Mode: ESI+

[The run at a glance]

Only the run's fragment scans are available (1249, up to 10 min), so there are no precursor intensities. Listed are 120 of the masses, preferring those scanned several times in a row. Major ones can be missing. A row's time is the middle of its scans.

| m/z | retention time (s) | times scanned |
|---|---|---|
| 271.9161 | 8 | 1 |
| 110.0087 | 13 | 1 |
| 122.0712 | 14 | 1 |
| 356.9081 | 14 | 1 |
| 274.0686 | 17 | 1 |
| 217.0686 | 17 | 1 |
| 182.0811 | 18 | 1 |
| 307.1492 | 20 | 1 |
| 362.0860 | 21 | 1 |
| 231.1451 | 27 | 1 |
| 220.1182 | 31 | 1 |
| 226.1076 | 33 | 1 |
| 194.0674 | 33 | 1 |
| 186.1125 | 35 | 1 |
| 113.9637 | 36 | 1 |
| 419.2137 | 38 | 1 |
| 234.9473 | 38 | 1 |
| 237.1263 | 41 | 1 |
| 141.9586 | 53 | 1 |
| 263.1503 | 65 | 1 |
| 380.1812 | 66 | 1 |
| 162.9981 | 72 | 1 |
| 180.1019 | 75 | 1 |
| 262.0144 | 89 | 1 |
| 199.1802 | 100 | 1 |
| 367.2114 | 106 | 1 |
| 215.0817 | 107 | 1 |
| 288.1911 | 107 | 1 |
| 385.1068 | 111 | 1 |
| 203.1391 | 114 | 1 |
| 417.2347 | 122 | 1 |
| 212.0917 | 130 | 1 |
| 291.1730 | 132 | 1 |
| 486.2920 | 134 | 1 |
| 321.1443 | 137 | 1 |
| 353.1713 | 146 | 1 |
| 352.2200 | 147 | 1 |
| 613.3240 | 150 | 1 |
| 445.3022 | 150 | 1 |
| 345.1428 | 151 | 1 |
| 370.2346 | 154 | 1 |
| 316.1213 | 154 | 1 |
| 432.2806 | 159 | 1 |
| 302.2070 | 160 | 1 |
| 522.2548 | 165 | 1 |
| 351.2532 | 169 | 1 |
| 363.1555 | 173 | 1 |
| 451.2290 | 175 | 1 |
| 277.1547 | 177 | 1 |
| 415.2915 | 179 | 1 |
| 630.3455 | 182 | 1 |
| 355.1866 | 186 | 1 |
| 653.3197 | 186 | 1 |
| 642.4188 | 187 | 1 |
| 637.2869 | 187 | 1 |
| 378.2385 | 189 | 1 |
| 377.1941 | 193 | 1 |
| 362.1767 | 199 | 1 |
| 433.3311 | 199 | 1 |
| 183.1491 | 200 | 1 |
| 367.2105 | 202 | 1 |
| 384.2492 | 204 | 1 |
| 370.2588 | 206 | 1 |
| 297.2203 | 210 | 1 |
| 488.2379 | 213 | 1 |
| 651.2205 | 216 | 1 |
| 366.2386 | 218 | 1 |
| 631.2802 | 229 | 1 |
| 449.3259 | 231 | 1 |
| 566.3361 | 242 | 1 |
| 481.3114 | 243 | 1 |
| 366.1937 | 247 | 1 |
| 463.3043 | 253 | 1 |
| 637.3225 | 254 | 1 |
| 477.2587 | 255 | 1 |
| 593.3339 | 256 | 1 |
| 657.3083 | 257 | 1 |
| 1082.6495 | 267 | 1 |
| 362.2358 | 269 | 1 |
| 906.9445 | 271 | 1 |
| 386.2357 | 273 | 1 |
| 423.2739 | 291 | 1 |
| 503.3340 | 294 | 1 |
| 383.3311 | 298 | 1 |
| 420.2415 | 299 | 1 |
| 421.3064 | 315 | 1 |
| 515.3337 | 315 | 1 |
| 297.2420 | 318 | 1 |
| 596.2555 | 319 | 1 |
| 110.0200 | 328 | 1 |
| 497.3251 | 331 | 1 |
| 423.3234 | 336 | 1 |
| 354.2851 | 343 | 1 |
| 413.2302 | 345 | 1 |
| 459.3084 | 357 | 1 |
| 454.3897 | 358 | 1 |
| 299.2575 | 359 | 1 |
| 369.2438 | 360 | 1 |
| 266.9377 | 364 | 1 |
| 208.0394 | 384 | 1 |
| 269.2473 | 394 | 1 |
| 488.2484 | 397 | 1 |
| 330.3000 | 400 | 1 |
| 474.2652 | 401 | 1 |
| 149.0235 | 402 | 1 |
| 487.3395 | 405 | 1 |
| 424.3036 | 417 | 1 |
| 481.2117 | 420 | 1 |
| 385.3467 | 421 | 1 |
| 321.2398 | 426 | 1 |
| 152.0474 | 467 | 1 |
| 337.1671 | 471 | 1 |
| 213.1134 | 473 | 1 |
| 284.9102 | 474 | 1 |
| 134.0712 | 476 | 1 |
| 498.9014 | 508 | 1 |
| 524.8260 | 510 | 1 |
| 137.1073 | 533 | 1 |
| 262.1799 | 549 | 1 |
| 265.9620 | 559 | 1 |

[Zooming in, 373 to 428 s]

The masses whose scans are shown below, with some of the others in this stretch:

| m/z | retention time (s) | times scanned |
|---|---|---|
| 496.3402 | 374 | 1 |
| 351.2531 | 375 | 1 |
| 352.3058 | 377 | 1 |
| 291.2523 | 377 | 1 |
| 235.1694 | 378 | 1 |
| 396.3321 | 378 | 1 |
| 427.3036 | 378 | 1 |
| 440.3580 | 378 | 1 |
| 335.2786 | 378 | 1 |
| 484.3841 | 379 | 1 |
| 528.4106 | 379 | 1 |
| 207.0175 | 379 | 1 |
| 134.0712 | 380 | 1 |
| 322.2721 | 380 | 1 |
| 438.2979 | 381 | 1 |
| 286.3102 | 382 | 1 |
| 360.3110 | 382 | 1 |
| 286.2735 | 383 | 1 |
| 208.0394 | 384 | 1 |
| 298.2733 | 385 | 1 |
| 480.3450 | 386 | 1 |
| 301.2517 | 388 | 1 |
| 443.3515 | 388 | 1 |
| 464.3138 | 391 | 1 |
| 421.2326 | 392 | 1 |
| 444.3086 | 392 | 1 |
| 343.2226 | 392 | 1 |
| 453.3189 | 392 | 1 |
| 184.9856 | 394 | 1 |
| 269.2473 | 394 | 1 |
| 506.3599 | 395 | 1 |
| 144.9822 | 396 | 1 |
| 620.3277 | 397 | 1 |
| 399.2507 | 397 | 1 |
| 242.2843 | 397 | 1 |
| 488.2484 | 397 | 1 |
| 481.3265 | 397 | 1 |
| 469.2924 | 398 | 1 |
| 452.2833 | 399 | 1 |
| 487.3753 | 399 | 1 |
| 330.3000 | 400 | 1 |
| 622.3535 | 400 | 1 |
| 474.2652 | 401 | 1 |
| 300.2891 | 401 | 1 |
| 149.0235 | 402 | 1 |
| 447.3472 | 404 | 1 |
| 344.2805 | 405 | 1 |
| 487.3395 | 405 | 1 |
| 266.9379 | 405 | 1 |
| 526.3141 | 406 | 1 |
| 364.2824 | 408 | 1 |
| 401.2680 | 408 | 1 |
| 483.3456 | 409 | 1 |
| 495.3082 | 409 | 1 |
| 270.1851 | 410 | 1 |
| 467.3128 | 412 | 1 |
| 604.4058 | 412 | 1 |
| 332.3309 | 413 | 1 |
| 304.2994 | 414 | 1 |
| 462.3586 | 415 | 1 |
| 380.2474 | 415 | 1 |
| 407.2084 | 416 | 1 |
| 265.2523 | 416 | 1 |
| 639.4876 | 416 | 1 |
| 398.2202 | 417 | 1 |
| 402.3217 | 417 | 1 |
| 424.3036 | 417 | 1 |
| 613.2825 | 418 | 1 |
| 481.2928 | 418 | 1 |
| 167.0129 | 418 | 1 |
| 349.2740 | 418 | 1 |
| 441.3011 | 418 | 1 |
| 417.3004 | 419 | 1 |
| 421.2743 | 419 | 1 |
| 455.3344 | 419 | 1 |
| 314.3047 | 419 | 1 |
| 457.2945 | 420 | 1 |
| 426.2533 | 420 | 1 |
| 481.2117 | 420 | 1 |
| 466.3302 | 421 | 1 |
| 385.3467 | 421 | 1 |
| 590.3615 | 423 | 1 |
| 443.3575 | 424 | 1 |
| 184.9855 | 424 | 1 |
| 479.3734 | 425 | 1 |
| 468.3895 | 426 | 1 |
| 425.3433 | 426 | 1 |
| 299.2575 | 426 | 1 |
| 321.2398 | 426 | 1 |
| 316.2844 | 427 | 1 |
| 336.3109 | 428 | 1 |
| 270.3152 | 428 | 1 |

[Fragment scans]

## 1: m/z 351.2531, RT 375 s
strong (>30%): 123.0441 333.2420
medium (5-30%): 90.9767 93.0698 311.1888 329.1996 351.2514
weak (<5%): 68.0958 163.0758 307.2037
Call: Ion formula probably C21H35O4+. This ion alone may not settle the call. Estimated probability 0.76.
Assigned peaks: 351.2514 precursor | 333.2420 C21H33O3+ | 163.0758 C10H11O2+ | 123.0441 C7H7O2+ | 93.0698 C7H9+

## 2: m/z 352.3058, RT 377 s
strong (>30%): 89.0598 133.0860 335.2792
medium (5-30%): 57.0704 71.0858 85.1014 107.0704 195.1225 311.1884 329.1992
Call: C18H42NO5+; most likely C18H38O5 as [M+NH4]+. No structure assigned. Estimated probability 0.96. Likely class: Organooxygen compounds.
Ranked candidates for C18H38O5 [M+NH4]+: 2-[2-[2-(2-decoxyethoxy)ethoxy]ethoxy]ethanol, CCCCCCCCCCOCCOCCOCCOCCO, p=0.37 | 2-[2-[2-[2-(8-methylnonoxy)ethoxy]ethoxy]ethoxy]ethanol, CC(C)CCCCCCCOCCOCCOCCOCCO, p=0.05 | other, p=0.58
Assigned peaks: 335.2792 C18H39O5+ | 195.1225 C8H19O5+ | 107.0704 C4H11O3+ | 85.1014 C6H13+ | 71.0858 C5H11+ | 57.0704 C4H9+

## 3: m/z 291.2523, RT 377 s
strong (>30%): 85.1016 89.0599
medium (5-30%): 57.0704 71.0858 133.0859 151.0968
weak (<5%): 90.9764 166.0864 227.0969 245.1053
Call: Likely 2-[2-(2-decoxyethoxy)ethoxy]ethanol, CCCCCCCCCCOCCOCCOCCO or a close isomer (C16H34O4, [M+H]+). Estimated probability 0.73. Likely class: Organooxygen compounds.
Assigned peaks: 151.0968 C6H15O4+ | 85.1016 C6H13+ | 71.0858 C5H11+ | 57.0704 C4H9+

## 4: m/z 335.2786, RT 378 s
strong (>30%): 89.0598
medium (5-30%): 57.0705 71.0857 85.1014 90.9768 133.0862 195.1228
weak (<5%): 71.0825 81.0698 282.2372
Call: Comes out with scan 2, and together they fit one molecule, C18H38O5, as [M+NH4]+ there and [M+H]+ here. [M+H]+ of C18H38O5; a weak lead is 2-[2-[2-(2-decoxyethoxy)ethoxy]ethoxy]ethanol, CCCCCCCCCCOCCOCCOCCOCCO or something close to it. Estimated probability 0.67. Likely class: Organooxygen compounds.
Assigned peaks: 195.1228 C8H19O5+ | 85.1014 C6H13+ | 81.0698 C6H9+ | 71.0857 C5H11+ | 57.0705 C4H9+

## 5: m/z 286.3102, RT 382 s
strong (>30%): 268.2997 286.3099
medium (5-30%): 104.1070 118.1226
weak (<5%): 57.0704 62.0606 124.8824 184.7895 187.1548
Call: C18H40NO+; most likely C18H39NO as [M+H]+. No structure assigned. Estimated probability 0.72.
Assigned peaks: 286.3099 precursor | 268.2997 C18H38N+ | 118.1226 C6H16NO+ | 104.1070 C5H14NO+ | 62.0606 C2H8NO+ | 57.0704 C4H9+

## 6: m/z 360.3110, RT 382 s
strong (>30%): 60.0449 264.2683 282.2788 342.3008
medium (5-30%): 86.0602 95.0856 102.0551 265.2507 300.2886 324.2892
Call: C20H41NO4, seen as [M+H]+: Cer 20:0;O3. Sum composition; the individual chains are not resolved. Class: ceramide.
Assigned peaks: 342.3008 C20H40NO3+ | 324.2892 C20H38NO2+ | 300.2886 C18H38NO2+ | 282.2788 C18H36NO+ | 264.2683 C18H34N+ | 102.0551 C4H8NO2+ | 95.0856 C7H11+ | 86.0602 C4H8NO+ | 60.0449 C2H6NO+

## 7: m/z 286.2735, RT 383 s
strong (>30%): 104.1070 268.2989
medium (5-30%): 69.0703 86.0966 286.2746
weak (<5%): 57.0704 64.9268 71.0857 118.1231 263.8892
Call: C17H36NO2+; most likely C17H35NO2 as [M+H]+. No structure assigned. Estimated probability 0.94. Likely class: Fatty Acyls.
Ranked candidates for C17H35NO2 [M+H]+: N-[(2S)-1-hydroxy-3-methylbutan-2-yl]dodecanamide, CCCCCCCCCCCC(=O)NC(CO)C(C)C, p=0.45 | N-(5-hydroxypentyl)dodecanamide, CCCCCCCCCCCC(=O)NCCCCCO, p=0.09 | other, p=0.46
Assigned peaks: 286.2746 precursor | 104.1070 C5H14NO+ | 86.0966 C5H12N+ | 69.0703 C5H9+ | 57.0704 C4H9+

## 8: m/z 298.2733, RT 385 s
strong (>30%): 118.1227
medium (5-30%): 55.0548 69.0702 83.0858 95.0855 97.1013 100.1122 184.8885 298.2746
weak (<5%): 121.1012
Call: Ion formula probably C18H36NO2+. Estimated probability 0.53.
Ranked candidates for C18H35NO2 [M+H]+: N-(1-hydroxyhexan-2-yl)dodec-11-enamide, C=CCCCCCCCCCC(=O)NC(CO)CCCC, p=0.14 | other, p=0.86
Assigned peaks: 298.2746 precursor | 121.1012 C9H13+ | 118.1227 C6H16NO+ | 100.1122 C6H14N+ | 97.1013 C7H13+ | 95.0855 C7H11+ | 83.0858 C6H11+ | 69.0702 C5H9+ | 55.0548 C4H7+

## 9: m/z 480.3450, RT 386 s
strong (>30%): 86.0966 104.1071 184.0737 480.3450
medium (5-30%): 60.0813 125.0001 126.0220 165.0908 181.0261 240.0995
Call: The ion is C24H51NO6P+. Estimated probability 1.00. Likely class: Glycerophospholipids.
Assigned peaks: 480.3450 precursor | 240.0995 C8H19NO5P+ | 184.0737 C5H15NO4P+ | 181.0261 C5H10O5P+ | 165.0908 C10H13O2+ | 125.0001 C2H6O4P+ | 104.1071 C5H14NO+ | 86.0966 C5H12N+ | 60.0813 C3H10N+

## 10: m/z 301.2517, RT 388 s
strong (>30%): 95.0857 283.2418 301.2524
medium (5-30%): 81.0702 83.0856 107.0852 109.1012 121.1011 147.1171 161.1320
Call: The ion is C21H33O+. Estimated probability 0.98. Likely class: Steroids and steroid derivatives.
Assigned peaks: 301.2524 precursor | 283.2418 C21H31+ | 161.1320 C12H17+ | 147.1171 C11H15+ | 121.1011 C9H13+ | 109.1012 C8H13+ | 107.0852 C8H11+ | 95.0857 C7H11+ | 83.0856 C6H11+ | 81.0702 C6H9+

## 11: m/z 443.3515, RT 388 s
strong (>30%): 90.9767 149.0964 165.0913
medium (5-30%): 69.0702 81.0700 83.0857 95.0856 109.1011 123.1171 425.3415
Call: C29H47O3+; most likely C29H46O3 as [M+H]+. No structure assigned. Estimated probability 0.77.
Ranked candidates for C29H46O3 [M+H]+: CC(C)=CCCC(C)=CCCC(C)=CCCC(C)(O)CCc1c(C)c(O)c(C)c(C)c1O, p=0.17 | CC(C)=CCCC(C)=CCCC(C)=CCCC(C)(O)CCc1c(C)c(C)c(O)c(O)c1C, p=0.05 | other, p=0.78
Assigned peaks: 425.3415 C29H45O2+ | 165.0913 C10H13O2+ | 149.0964 C10H13O+ | 123.1171 C9H15+ | 109.1011 C8H13+ | 95.0856 C7H11+ | 83.0857 C6H11+ | 81.0700 C6H9+ | 69.0702 C5H9+

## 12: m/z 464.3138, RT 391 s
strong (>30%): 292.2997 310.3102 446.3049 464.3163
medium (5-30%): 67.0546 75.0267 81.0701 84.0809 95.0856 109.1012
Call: Tentative: LPE O-18:2 (C23H46NO6P, [M+H]+). Double-bond position and branching are not determined. Belongs to ether lysophosphatidylethanolamine.
Assigned peaks: 464.3163 precursor | 310.3102 C20H40NO+ | 292.2997 C20H38N+ | 109.1012 C8H13+ | 95.0856 C7H11+ | 84.0809 C5H10N+ | 81.0701 C6H9+

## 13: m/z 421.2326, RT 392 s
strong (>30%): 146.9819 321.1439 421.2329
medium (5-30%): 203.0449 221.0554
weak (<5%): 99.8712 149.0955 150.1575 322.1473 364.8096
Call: C18H39NaO7P+; most likely C18H39O7P as [M+Na]+. No structure assigned. Estimated probability 1.00. Likely class: Organic phosphoric acids and derivatives.
Ranked candidates for C18H39O7P [M+Na]+: Tri(butoxyethyl)phosphate, CCCCOCCOP(=O)(OCCOCCCC)OCCOCCCC, p=0.17 | other, p=0.83
Assigned peaks: 421.2329 precursor | 321.1439 C12H27NaO6P+ | 221.0554 C6H15NaO5P+ | 203.0449 C6H13NaO4P+ | 146.9819 C2H5NaO4P+

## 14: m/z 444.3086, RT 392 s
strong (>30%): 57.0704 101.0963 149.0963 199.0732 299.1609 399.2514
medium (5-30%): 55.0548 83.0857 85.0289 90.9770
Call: C20H47NO7P+; most likely C20H43O7P as [M+NH4]+. No structure assigned. Estimated probability 0.85.
Assigned peaks: 399.2514 C18H40O7P+ | 299.1609 C12H28O6P+ | 199.0732 C6H16O5P+ | 149.0963 C10H13O+ | 101.0963 C6H13O+ | 85.0289 C4H5O2+ | 83.0857 C6H11+ | 57.0704 C4H9+ | 55.0548 C4H7+

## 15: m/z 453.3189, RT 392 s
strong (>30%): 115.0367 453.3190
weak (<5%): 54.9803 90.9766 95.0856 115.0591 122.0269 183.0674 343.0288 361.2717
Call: C24H46NaO6+; most likely C24H46O6 as [M+Na]+. No structure assigned. Estimated probability 0.95.
Assigned peaks: 453.3190 precursor | 361.2717 C21H38NaO3+ | 115.0367 C3H8NaO3+

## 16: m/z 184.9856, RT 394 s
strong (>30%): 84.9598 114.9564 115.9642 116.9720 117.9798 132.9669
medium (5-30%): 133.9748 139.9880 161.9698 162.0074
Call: Reads as inorganic or metal-containing ion. Estimated probability 0.80.

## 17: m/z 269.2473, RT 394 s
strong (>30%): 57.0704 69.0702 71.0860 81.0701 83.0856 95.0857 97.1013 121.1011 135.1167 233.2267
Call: The ion is C17H33O2+. Estimated probability 1.00. Likely class: Fatty Acyls.
Ranked candidates for C17H34O3 [M+H-H2O]+: methyl 7-hydroxyhexadecanoate, CCCCCCCCCC(O)CCCCCC(=O)OC, p=0.07 | methyl 10-hydroxyhexadecanoate, CCCCCCC(O)CCCCCCCCC(=O)OC, p=0.07 | methyl 8-hydroxyhexadecanoate, CCCCCCCCC(O)CCCCCCC(=O)OC, p=0.06 | methyl 6-hydroxyhexadecanoate, CCCCCCCCCCC(O)CCCCC(=O)OC, p=0.05 | methyl 9-hydroxyhexadecanoate, CCCCCCCC(O)CCCCCCCC(=O)OC, p=0.03 | other, p=0.72
Assigned peaks: 233.2267 C17H29+ | 135.1167 C10H15+ | 121.1011 C9H13+ | 97.1013 C7H13+ | 95.0857 C7H11+ | 83.0856 C6H11+ | 81.0701 C6H9+ | 71.0860 C5H11+ | 69.0702 C5H9+ | 57.0704 C4H9+

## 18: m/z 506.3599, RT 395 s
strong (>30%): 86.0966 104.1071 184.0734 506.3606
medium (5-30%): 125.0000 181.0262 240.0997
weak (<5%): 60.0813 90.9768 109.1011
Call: C26H53NO6P+; most likely C26H52NO6P as [M+H]+. No structure assigned. Estimated probability 0.93. Likely class: Glycerophospholipids.
Assigned peaks: 506.3606 precursor | 240.0997 C8H19NO5P+ | 184.0734 C5H15NO4P+ | 181.0262 C5H10O5P+ | 125.0000 C2H6O4P+ | 104.1071 C5H14NO+ | 86.0966 C5H12N+ | 60.0813 C3H10N+

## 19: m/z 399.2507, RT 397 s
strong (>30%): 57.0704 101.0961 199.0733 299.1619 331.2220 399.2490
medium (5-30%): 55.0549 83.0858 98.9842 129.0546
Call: Appears at about the same time as scan 13, and the two masses fit one molecule, C18H39O7P, as [M+Na]+ there and [M+H]+ here. That would make the ion C18H40O7P+.
Assigned peaks: 399.2490 precursor | 299.1619 C12H28O6P+ | 199.0733 C6H16O5P+ | 129.0546 C6H9O3+ | 101.0961 C6H13O+ | 98.9842 H4O4P+ | 83.0858 C6H11+ | 57.0704 C4H9+ | 55.0549 C4H7+

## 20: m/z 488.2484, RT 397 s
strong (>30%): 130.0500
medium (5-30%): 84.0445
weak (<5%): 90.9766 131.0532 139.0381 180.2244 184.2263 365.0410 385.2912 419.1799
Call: Low-mass fragments fit 130.0500 C5H8NO3+, 84.0445 C4H6NO+. Often a marker: 84.0445 (glutamate or glutamine fragment); isomers are possible.

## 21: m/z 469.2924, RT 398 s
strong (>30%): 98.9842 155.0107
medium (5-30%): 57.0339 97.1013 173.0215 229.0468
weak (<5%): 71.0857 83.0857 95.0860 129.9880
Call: [M+H]+ of LPG O-16:1, C22H45O8P. Estimated probability 0.91.
Assigned peaks: 229.0468 C6H14O7P+ | 173.0215 C3H10O6P+ | 155.0107 C3H8O5P+ | 98.9842 H4O4P+ | 97.1013 C7H13+ | 95.0860 C7H11+ | 57.0339 C3H5O+

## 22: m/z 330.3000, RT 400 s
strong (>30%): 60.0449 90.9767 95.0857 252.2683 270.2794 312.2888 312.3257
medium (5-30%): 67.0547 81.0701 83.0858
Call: C19H40NO3+; most likely C19H39NO3 as [M+H]+. No structure assigned. Estimated probability 0.94.
Assigned peaks: 312.2888 C19H38NO2+ | 270.2794 C17H36NO+ | 252.2683 C17H34N+ | 95.0857 C7H11+ | 83.0858 C6H11+ | 81.0701 C6H9+ | 67.0547 C5H7+ | 60.0449 C2H6NO+

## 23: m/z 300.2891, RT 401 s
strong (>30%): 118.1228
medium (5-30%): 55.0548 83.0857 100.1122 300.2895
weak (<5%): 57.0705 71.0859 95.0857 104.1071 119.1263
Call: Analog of Lauric isopropanolamide (CCCCCCCCCCCC(=O)NCC(C)O); mass difference +42.0470, +C3H6. So [M+H]+ of C18H37NO2. Reads as C3H6 more (longer chain). The formula is firmer than the structure.
Assigned peaks: 300.2895 precursor | 118.1228 C6H16NO+ | 100.1122 C6H14N+ | 95.0857 C7H11+ | 83.0857 C6H11+ | 71.0859 C5H11+ | 57.0705 C4H9+

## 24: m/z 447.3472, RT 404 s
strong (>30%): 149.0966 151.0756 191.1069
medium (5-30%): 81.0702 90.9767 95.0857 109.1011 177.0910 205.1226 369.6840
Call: The ion is C28H47O4+. Estimated probability 0.92.
Assigned peaks: 205.1226 C13H17O2+ | 191.1069 C12H15O2+ | 177.0910 C11H13O2+ | 151.0756 C9H11O2+ | 149.0966 C10H13O+ | 109.1011 C8H13+ | 95.0857 C7H11+ | 81.0702 C6H9+

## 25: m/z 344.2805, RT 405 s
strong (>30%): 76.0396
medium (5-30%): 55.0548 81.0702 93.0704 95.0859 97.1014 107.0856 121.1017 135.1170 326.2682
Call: The ion is C19H38NO4+. Estimated probability 1.00. Likely class: Carboxylic acids and derivatives.
Assigned peaks: 326.2682 C19H36NO3+ | 135.1170 C10H15+ | 121.1017 C9H13+ | 107.0856 C8H11+ | 97.1014 C7H13+ | 95.0859 C7H11+ | 93.0704 C7H9+ | 81.0702 C6H9+ | 76.0396 C2H6NO2+ | 55.0548 C4H7+

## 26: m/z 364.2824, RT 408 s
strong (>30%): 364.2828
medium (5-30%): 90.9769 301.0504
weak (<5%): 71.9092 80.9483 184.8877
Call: The ion is C20H39NNaO3+. This ion alone may not settle the call.

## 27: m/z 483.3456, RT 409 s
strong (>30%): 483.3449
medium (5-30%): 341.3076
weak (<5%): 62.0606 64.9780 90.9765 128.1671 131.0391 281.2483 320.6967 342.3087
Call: Ion formula probably C31H47O4+. This scan alone may not settle the call.

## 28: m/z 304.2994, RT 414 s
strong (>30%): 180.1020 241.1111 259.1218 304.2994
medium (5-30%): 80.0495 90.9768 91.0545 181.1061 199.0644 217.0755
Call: Ion formula probably C21H38N+. Much of the strong signal is not assigned to this ion.

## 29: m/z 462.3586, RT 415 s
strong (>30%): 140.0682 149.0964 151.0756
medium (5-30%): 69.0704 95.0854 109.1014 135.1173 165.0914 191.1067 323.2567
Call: C28H48NO4+; most likely C28H44O4 as [M+NH4]+. No structure assigned. This scan alone may not settle the call. Estimated probability 0.79.
Assigned peaks: 191.1067 C12H15O2+ | 165.0914 C10H13O2+ | 151.0756 C9H11O2+ | 149.0964 C10H13O+ | 135.1173 C10H15+ | 109.1014 C8H13+ | 95.0854 C7H11+ | 69.0704 C5H9+

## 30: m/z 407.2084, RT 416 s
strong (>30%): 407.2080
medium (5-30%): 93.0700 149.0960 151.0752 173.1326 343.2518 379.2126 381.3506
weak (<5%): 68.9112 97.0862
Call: Ion formula probably C23H27N4O3+. This scan alone may not settle the call. Estimated probability 0.80.
Assigned peaks: 407.2080 precursor | 379.2126 C22H27N4O2+ | 173.1326 C13H17+ | 151.0752 C9H11O2+ | 149.0960 C10H13O+ | 93.0700 C7H9+

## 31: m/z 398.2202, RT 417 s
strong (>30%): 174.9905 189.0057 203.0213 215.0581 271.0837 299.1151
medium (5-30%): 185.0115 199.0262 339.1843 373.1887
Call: Formula candidates: C17H36NO7S+, score 0.12.

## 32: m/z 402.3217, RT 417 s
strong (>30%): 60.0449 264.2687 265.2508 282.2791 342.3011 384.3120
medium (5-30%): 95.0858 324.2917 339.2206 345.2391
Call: [M+H]+ of C22H43NO5; a weak lead is CCCCCCCCCCCCCCC(OC(C)=O)C(O)C(CO)NC(C)=O or something close to it. Estimated probability 0.51.
Ranked candidates for C22H43NO5 [M+H]+: CCCCCCCCCCCCCCC(OC(C)=O)C(O)C(CO)NC(C)=O, p=0.17 | CCCCCCCCCCCCCCC(O)C(OC(C)=O)C(CO)NC(C)=O, p=0.10 | [(2R,3S,4R)-2-acetamido-3,4-dihydroxyoctadecyl] acetate, CCCCCCCCCCCCCCC(O)C(O)C(COC(C)=O)NC(C)=O, p=0.08 | other, p=0.65
Assigned peaks: 384.3120 C22H42NO4+ | 342.3011 C20H40NO3+ | 282.2791 C18H36NO+ | 264.2687 C18H34N+ | 95.0858 C7H11+ | 60.0449 C2H6NO+

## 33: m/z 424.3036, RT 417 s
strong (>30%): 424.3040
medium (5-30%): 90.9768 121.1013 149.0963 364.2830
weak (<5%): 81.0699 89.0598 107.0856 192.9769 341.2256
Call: Comes out with scan 32, and the two masses fit one molecule, C22H43NO5, as [M+H]+ there and [M+Na]+ here. So this ion is probably C22H43NNaO5+.
Assigned peaks: 424.3040 precursor | 364.2830 C20H39NNaO3+ | 149.0963 C10H13O+ | 121.1013 C9H13+ | 107.0856 C8H11+ | 81.0699 C6H9+

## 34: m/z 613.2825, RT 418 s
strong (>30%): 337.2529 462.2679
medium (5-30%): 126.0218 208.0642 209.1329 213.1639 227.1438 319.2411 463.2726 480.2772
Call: The ion is C26H49N2O10S2+. Estimated probability 0.99. Likely class: Steroids and steroid derivatives.
Assigned peaks: 227.1438 C16H19O+ | 213.1639 C16H21+ | 208.0642 C7H14NO4S+ | 126.0218 C2H8NO3S+

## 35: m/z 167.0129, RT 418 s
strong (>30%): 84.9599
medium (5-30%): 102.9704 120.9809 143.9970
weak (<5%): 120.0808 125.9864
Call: Reads as inorganic or metal-containing ion. Estimated probability 0.80.

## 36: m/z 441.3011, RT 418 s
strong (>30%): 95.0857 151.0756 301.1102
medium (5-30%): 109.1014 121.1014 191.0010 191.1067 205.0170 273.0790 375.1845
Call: C28H41O4+; most likely C28H40O4 as [M+H]+. No structure assigned. Estimated probability 0.71. Likely class: Prenol lipids.
Ranked candidates for C28H40O4 [M+H]+: 13'-carboxy-gamma-tocotrienol, CC(=CCCC(C)=CCCC1(C)CCc2cc(O)c(C)c(C)c2O1)CCC=C(C)C(=O)O, p=0.11 | CC(=CCCC1(C)CCc2cc(O)cc(C)c2O1)CCC=C(C)CC(C)C=C(C)C(=O)O, p=0.05 | CC(=CCCC(C)=CCCC1(C)CCc2c(C)c(O)cc(C)c2O1)CCC=C(C)C(=O)O, p=0.03 | other, p=0.81
Assigned peaks: 191.1067 C12H15O2+ | 151.0756 C9H11O2+ | 121.1014 C9H13+ | 109.1014 C8H13+ | 95.0857 C7H11+

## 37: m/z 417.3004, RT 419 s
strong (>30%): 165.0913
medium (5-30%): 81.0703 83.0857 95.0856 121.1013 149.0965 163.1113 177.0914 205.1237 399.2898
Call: C26H41O4+; most likely C26H40O4 as [M+H]+. No structure assigned. Estimated probability 0.83. Likely class: Prenol lipids.
Ranked candidates for C26H40O4 [M+H]+: CC(=CCCCCC(C)C(=O)O)CCCC1(C)CCc2c(C)c(O)c(C)c(C)c2O1, p=0.08 | CC(=CCCC(C)CCCC1(C)CCc2c(C)c(O)c(C)c(C)c2O1)CCC(=O)O (in silico), p=0.05 | other, p=0.87
Assigned peaks: 399.2898 C26H39O3+ | 177.0914 C11H13O2+ | 165.0913 C10H13O2+ | 163.1113 C11H15O+ | 149.0965 C10H13O+ | 121.1013 C9H13+ | 95.0856 C7H11+ | 83.0857 C6H11+ | 81.0703 C6H9+

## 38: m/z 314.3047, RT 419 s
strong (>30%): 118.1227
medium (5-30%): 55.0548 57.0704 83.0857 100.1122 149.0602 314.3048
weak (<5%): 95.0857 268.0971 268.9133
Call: Ion formula probably C19H40NO2+. Estimated probability 0.62.
Assigned peaks: 314.3048 precursor | 118.1227 C6H16NO+ | 100.1122 C6H14N+ | 83.0857 C6H11+ | 57.0704 C4H9+ | 55.0548 C4H7+

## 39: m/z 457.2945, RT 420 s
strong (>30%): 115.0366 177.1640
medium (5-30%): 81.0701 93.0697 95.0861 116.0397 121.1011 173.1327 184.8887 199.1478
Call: Ion formula probably C28H41O5+. This scan alone may not settle the call.

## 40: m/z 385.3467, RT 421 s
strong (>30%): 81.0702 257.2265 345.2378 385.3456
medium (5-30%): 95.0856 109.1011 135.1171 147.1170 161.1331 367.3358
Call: The ion is C27H45O+. Estimated probability 1.00. Likely class: Steroids and steroid derivatives.
Assigned peaks: 385.3456 precursor | 367.3358 C27H43+ | 257.2265 C19H29+ | 161.1331 C12H17+ | 147.1170 C11H15+ | 135.1171 C10H15+ | 109.1011 C8H13+ | 95.0856 C7H11+ | 81.0702 C6H9+

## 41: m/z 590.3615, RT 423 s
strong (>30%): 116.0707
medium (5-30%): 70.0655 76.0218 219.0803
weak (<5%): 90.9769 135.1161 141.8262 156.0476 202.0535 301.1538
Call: Ion formula probably C32H52N3O5S+. Estimated probability 0.79.
Assigned peaks: 116.0707 C5H10NO2+ | 76.0218 C2H6NS+ | 70.0655 C4H8N+

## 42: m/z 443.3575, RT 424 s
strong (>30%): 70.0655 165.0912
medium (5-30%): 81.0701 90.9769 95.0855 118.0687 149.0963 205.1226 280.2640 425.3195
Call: Low-mass fragments fit 149.0963 C10H13O+, 95.0855 C7H11+, 81.0701 C6H9+, 70.0655 C4H8N+. Often a marker: 70.0655 (proline immonium); isomers are possible.

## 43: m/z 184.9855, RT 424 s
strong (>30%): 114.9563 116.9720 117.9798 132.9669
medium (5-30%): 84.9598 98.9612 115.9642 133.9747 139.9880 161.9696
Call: Reads as inorganic or metal-containing ion. Estimated probability 0.80.

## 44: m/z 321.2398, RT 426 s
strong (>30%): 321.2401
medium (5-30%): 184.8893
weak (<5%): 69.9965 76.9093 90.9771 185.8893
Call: The ion is C18H34NaO3+. This ion alone may not settle the call.

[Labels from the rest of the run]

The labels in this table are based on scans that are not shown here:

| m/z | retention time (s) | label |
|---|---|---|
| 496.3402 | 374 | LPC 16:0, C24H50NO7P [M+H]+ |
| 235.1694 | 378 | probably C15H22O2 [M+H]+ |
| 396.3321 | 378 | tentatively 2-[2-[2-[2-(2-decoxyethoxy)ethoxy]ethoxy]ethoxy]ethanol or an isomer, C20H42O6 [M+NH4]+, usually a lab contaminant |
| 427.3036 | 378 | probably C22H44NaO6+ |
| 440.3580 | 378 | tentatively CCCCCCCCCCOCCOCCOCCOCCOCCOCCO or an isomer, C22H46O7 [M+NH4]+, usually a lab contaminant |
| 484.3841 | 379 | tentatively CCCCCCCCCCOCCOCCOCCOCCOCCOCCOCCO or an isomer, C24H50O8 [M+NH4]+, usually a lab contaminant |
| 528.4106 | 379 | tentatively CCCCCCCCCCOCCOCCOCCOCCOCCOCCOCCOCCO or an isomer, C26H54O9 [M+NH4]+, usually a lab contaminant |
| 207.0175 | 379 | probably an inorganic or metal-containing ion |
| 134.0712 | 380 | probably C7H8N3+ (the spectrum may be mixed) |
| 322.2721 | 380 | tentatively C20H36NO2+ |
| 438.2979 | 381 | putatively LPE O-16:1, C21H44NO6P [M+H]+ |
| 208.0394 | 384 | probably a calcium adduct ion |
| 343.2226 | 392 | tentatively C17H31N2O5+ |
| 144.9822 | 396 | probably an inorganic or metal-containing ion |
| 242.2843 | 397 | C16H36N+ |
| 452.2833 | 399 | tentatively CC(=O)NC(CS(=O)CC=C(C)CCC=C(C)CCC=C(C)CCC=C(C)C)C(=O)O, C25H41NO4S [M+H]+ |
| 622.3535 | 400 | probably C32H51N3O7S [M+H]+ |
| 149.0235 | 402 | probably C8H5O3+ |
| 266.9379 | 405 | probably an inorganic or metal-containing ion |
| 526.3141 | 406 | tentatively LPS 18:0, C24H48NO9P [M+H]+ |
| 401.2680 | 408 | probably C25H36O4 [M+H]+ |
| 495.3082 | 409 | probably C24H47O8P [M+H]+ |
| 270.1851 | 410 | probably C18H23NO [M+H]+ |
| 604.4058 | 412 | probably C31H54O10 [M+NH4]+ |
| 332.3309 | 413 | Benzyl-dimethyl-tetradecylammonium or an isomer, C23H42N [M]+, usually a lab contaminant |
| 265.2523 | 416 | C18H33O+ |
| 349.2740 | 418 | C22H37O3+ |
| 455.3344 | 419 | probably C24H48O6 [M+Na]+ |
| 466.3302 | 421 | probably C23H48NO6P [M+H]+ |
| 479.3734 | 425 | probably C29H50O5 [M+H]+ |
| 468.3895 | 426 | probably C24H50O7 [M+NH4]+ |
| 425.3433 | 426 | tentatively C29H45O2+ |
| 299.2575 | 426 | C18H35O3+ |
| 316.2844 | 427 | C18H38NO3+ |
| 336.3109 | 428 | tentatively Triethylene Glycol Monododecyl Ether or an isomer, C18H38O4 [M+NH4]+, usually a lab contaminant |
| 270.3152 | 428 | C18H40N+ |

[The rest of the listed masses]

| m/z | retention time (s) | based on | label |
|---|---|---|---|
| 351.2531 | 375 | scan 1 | tentatively C21H35O4+ |
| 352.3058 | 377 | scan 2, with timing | probably [M+NH4]+ of the molecule that gives 335.2786 (C18H38O5), usually a lab contaminant |
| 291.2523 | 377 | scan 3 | likely 2-[2-(2-decoxyethoxy)ethoxy]ethanol or an isomer, C16H34O4 [M+H]+, usually a lab contaminant |
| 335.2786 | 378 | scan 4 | tentatively 2-[2-[2-(2-decoxyethoxy)ethoxy]ethoxy]ethanol or an isomer, C18H38O5 [M+H]+, usually a lab contaminant |
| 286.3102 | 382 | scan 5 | probably C18H39NO [M+H]+ |
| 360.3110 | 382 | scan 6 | putatively Cer 20:0;O3, C20H41NO4 [M+H]+ |
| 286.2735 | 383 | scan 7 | probably C17H35NO2 [M+H]+ |
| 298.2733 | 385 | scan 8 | tentatively C18H36NO2+ |
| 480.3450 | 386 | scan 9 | C24H51NO6P+ |
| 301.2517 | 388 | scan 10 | C21H33O+ |
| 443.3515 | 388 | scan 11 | probably C29H46O3 [M+H]+ |
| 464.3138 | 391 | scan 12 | tentatively LPE O-18:2 or an isomer, C23H46NO6P [M+H]+ |
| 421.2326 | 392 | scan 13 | probably C18H39O7P [M+Na]+ |
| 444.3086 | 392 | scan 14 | probably C20H43O7P [M+NH4]+ |
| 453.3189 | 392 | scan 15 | probably C24H46O6 [M+Na]+ |
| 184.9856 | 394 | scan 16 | probably an inorganic or metal-containing ion |
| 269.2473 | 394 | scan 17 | C17H33O2+ |
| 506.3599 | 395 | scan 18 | probably C26H52NO6P [M+H]+ |
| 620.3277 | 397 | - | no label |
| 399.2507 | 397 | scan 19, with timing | probably [M+H]+ of the molecule that gives 421.2326 (C18H39O7P) |
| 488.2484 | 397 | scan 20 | no label |
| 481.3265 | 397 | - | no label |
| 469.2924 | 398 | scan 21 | LPG O-16:1, C22H45O8P [M+H]+ |
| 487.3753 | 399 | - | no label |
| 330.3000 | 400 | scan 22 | probably C19H39NO3 [M+H]+ |
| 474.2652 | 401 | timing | probably [M+Na]+ of the molecule that gives 452.2833 (C25H41NO4S) |
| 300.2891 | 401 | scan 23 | probably C18H37NO2 [M+H]+ |
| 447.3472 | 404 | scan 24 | C28H47O4+ |
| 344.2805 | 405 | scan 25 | C19H38NO4+ |
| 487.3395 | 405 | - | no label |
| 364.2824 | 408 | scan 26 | probably C20H39NNaO3+ |
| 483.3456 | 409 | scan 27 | tentatively C31H47O4+ |
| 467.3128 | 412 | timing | probably [M+Na]+ of the molecule that gives 462.3586 (C28H44O4) |
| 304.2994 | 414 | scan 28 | tentatively C21H38N+ (the spectrum may be mixed) |
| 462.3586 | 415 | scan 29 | probably C28H44O4 [M+NH4]+ |
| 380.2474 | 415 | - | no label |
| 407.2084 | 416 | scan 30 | tentatively C23H27N4O3+ |
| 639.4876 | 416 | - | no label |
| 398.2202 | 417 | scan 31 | no label |
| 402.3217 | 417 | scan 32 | tentatively CCCCCCCCCCCCCCC(OC(C)=O)C(O)C(CO)NC(C)=O or an isomer, C22H43NO5 [M+H]+ |
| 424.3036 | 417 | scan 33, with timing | probably [M+Na]+ of the molecule that gives 402.3217 (tentatively CCCCCCCCCCCCCCC(OC(C)=O)C(O)C(CO)NC(C)=O or an isomer) |
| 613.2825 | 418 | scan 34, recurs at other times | C26H49N2O10S2+ (perhaps background, or a peak's tail) |
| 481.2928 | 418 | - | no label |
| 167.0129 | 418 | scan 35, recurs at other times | probably an inorganic or metal-containing ion (perhaps background, or a peak's tail) |
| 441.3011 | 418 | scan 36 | probably C28H40O4 [M+H]+ |
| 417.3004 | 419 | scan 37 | probably C26H40O4 [M+H]+ |
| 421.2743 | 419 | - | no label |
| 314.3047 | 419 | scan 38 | tentatively C19H40NO2+ |
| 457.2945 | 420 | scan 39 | tentatively C28H41O5+ |
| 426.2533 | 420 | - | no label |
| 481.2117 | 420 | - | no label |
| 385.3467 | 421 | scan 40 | C27H45O+ |
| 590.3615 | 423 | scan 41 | tentatively C32H52N3O5S+ |
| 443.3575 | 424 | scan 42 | no label |
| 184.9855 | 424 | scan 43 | probably an inorganic or metal-containing ion |
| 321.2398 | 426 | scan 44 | probably C18H34NaO3+ |

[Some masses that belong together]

- At 378 s, 2 masses probably come from one molecule, tentatively 2-[2-[2-(2-decoxyethoxy)ethoxy]ethoxy]ethanol or an isomer (C18H38O5), usually a lab contaminant: 335.2786 [M+H]+ and 352.3058 [M+NH4]+.
- At 392 s, 2 masses probably come from one molecule, C18H39O7P: 421.2326 [M+Na]+ and 399.2507 [M+H]+.
- At 399 s, 2 masses probably come from one molecule, tentatively CC(=O)NC(CS(=O)CC=C(C)CCC=C(C)CCC=C(C)CCC=C(C)C)C(=O)O (C25H41NO4S): 452.2833 [M+H]+ and 474.2652 [M+Na]+.
- At 415 s, 2 masses probably come from one molecule, C28H44O4: 462.3586 [M+NH4]+ and 467.3128 [M+Na]+.
- At 417 s, 2 masses probably come from one molecule, tentatively CCCCCCCCCCCCCCC(OC(C)=O)C(O)C(CO)NC(C)=O or an isomer (C22H43NO5): 402.3217 [M+H]+ and 424.3036 [M+Na]+.